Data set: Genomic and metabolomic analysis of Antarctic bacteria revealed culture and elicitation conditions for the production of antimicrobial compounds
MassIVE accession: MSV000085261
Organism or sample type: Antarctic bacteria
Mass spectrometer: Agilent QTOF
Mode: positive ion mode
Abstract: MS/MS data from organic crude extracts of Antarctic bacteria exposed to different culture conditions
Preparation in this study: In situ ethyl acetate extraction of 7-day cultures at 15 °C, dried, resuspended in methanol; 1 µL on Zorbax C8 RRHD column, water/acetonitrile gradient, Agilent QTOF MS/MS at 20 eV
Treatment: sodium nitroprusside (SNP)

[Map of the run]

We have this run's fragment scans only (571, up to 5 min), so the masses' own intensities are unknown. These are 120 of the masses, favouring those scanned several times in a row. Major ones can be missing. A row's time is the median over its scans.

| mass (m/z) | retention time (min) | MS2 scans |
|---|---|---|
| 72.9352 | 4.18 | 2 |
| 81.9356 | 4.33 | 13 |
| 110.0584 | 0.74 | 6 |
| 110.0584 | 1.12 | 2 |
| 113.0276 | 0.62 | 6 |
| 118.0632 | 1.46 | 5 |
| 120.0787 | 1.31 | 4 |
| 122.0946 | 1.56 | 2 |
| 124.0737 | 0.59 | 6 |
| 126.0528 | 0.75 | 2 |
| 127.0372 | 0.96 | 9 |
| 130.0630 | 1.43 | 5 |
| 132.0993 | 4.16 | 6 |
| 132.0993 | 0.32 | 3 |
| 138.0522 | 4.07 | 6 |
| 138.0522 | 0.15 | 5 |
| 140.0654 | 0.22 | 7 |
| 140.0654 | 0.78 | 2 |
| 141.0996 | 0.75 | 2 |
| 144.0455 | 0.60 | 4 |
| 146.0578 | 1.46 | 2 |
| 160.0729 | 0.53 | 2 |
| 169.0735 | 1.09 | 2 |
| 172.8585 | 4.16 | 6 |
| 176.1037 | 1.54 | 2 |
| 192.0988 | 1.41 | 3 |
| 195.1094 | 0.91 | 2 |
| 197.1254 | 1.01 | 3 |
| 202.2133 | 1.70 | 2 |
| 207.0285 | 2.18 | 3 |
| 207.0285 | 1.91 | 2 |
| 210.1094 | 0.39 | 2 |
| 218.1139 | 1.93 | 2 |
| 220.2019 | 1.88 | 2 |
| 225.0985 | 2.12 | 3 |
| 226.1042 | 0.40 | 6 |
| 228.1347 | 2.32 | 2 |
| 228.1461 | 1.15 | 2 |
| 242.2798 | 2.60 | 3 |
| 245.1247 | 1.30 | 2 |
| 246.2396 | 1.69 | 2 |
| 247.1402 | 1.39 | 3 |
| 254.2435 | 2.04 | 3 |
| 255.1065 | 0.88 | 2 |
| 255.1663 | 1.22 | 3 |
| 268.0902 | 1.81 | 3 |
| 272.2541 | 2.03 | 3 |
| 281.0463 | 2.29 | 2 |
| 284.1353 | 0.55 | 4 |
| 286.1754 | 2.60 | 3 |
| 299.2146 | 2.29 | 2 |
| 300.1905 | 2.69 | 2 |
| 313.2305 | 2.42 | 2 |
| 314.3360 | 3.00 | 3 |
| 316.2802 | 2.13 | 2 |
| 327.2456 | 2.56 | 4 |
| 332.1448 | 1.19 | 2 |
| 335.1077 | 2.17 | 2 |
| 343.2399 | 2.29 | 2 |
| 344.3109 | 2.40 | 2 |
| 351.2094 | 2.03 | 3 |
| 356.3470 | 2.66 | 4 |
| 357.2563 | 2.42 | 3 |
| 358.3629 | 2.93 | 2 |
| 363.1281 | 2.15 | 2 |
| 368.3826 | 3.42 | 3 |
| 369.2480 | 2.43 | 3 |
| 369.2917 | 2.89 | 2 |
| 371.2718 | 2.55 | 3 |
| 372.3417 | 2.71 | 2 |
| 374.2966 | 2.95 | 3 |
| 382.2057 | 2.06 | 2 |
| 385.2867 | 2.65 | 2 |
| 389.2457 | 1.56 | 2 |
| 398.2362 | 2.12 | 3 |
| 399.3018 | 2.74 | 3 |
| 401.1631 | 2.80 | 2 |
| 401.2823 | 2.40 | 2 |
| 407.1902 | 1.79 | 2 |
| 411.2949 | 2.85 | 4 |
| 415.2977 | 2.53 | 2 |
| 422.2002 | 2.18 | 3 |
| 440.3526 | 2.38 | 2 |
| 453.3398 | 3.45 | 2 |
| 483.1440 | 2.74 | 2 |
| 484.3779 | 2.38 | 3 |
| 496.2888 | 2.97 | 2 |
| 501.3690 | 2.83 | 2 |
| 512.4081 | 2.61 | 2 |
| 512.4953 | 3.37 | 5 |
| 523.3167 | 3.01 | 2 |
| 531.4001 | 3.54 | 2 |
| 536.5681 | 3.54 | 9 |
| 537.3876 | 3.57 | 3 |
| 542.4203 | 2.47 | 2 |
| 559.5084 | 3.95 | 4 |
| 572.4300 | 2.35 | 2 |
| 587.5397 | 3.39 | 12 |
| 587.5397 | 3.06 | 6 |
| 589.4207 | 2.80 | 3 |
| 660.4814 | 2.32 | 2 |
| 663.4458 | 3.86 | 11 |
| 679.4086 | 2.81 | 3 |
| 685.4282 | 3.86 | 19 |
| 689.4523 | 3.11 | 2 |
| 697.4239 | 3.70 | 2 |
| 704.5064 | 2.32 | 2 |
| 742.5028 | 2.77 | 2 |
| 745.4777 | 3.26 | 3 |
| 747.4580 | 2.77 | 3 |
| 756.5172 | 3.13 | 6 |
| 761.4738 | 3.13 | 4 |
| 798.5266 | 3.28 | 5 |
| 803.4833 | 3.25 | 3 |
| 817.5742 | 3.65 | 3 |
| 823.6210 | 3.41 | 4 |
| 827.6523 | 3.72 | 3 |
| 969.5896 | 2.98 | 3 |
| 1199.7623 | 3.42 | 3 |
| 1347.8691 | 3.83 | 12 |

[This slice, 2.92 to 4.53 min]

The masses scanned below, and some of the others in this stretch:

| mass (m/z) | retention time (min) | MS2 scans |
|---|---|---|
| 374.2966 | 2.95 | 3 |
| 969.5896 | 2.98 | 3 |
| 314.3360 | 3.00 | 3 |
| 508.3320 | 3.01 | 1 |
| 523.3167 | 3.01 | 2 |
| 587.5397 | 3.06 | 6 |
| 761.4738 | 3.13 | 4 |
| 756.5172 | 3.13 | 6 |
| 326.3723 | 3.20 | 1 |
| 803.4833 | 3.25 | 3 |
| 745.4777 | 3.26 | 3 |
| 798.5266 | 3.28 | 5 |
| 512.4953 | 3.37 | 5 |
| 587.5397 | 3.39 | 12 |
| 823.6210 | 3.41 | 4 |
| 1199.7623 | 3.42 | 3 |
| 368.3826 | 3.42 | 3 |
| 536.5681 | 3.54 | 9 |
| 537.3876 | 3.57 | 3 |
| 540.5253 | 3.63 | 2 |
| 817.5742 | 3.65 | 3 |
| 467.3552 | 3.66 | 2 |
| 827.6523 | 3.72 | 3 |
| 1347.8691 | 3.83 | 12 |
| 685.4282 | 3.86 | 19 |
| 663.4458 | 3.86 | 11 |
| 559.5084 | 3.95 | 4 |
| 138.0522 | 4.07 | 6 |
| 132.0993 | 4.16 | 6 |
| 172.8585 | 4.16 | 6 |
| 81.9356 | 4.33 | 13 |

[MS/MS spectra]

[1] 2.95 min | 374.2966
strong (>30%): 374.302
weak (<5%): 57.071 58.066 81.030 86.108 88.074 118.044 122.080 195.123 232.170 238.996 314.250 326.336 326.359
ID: Low-mass fragments fit 122.080 C4H12NO3+, 88.074 C4H10NO+, 58.066 C3H8N+, 57.071 C4H9+.

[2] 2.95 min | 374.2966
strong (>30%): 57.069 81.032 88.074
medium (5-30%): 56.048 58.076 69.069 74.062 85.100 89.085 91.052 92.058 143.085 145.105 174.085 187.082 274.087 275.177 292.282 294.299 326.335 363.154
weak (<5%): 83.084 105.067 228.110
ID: Low-mass fragments fit 174.085 C6H12N3O3+, 88.074 C4H10NO+, 85.100 C6H13+, 69.069 C5H9+, 57.069 C4H9+, 56.048 C3H6N+.

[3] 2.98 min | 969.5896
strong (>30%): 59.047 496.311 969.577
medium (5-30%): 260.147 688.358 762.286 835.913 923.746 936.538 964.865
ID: Tentative composition C56H88N2NaO6P2+. This ion alone may not settle the call.

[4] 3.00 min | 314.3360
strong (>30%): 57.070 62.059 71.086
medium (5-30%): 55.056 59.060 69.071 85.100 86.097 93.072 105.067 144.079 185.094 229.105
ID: Low-mass fragments fit 86.097 C5H12N+, 85.100 C6H13+, 71.086 C5H11+, 69.071 C5H9+, 62.059 C2H8NO+, 59.060 C2H7N2+, 57.070 C4H9+.

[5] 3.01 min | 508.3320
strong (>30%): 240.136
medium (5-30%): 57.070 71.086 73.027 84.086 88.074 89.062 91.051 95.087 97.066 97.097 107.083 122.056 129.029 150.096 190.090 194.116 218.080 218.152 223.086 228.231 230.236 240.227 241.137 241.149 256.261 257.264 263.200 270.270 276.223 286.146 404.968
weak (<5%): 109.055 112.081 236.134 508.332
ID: Tentative composition C30H47NNaO4+. This ion alone may not settle the call.
Fragment ions:
m/z 57.070 C4H9+
m/z 71.086 C5H11+
m/z 73.027 C3H5O2+
m/z 88.074 C4H10NO+
m/z 122.056 C5H9NNaO+
m/z 228.231 C14H30NO+
m/z 256.261 C16H34NO+
m/z 263.200 C17H27O2+
m/z 508.332 C30H47NNaO4+ precursor

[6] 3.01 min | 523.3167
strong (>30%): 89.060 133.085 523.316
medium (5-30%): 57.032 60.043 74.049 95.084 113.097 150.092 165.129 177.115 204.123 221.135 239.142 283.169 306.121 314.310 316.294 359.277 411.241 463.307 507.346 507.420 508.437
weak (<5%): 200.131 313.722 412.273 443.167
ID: Low-mass fragments fit 89.060 C4H9O2+, 60.043 C2H6NO+, 57.032 C3H5O+. Possible markers: 89.060 (polyethylene glycol unit).

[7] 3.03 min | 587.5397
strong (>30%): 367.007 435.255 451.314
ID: The ion is C36H72N2NaO2+. This ion alone may not settle the call.

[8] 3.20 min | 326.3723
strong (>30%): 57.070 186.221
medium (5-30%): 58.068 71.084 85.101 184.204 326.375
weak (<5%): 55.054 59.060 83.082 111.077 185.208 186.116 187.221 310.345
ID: Low-mass fragments fit 85.101 C6H13+, 71.084 C5H11+, 57.070 C4H9+.

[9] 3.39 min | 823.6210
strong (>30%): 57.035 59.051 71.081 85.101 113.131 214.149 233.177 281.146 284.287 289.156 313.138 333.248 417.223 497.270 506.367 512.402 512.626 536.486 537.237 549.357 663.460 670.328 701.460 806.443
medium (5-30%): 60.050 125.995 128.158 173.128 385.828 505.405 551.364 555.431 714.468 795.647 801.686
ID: Low-mass fragments fit 113.131 C8H17+, 85.101 C6H13+.

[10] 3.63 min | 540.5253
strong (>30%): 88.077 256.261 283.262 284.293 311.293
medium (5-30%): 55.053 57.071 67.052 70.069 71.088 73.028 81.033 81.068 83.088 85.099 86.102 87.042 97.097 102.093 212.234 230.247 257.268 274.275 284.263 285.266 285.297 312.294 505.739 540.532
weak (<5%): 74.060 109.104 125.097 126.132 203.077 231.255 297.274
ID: Low-mass fragments fit 88.077 C4H10NO+, 73.028 C3H5O2+, 57.071 C4H9+, 55.053 C4H7+.

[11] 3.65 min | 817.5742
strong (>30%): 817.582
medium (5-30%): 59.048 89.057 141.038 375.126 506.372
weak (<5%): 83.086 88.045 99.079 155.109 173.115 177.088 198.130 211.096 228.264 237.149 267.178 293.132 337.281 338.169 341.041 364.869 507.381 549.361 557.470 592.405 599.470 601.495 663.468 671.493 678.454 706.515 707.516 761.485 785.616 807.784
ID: Low-mass fragments fit 83.086 C6H11+, 59.048 C3H7O+.

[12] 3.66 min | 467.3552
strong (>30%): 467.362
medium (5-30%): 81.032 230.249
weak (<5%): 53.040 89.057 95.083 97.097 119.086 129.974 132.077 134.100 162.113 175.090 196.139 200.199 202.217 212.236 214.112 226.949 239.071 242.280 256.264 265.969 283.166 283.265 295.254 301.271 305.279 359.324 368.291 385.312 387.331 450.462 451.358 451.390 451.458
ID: Low-mass fragments fit 119.086 C9H11+, 53.040 C4H5+.

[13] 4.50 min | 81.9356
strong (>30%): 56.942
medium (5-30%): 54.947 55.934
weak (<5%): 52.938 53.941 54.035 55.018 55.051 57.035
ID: Reads as inorganic or metal-containing ion.

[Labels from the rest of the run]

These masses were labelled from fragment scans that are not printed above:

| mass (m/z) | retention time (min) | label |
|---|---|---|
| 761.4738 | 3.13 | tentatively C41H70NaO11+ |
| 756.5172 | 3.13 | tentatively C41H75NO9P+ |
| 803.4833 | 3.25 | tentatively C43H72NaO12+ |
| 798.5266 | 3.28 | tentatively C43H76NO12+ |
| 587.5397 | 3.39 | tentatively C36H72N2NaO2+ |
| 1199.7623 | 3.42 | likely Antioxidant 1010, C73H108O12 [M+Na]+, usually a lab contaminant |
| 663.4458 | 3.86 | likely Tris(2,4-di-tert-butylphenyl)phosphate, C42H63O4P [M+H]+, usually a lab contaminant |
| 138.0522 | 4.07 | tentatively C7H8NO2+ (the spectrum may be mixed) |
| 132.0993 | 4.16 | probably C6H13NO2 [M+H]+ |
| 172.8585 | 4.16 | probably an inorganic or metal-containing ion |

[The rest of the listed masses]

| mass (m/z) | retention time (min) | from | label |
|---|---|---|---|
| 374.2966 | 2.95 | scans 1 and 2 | unknown |
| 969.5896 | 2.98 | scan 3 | tentatively C56H88N2NaO6P2+ |
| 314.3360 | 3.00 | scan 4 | unknown |
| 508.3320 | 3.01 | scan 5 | tentatively C30H47NNaO4+ |
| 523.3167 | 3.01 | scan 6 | unknown |
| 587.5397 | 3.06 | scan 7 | probably C36H72N2NaO2+ |
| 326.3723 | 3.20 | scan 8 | unknown |
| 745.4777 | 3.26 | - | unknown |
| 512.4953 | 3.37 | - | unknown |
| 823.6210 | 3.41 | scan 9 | unknown |
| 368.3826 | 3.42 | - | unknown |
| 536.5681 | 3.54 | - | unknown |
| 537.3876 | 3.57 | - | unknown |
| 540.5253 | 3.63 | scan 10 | unknown |
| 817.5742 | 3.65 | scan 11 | unknown |
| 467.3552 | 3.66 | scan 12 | unknown |
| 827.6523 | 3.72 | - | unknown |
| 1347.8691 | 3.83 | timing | probably [2M+Na]+ of the molecule that gives 663.4458 (likely Tris(2,4-di-tert-butylphenyl)phosphate), usually a lab contaminant |
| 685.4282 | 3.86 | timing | probably [M+Na]+ of the molecule that gives 663.4458 (likely Tris(2,4-di-tert-butylphenyl)phosphate), usually a lab contaminant |
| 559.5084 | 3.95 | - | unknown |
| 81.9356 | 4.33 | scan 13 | probably an inorganic or metal-containing ion |

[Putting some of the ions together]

- At 3.86 min, 3 masses probably come from one molecule, likely Tris(2,4-di-tert-butylphenyl)phosphate (C42H63O4P), usually a lab contaminant: 663.4458 [M+H]+, 685.4282 [M+Na]+ and 1347.8691 [2M+Na]+.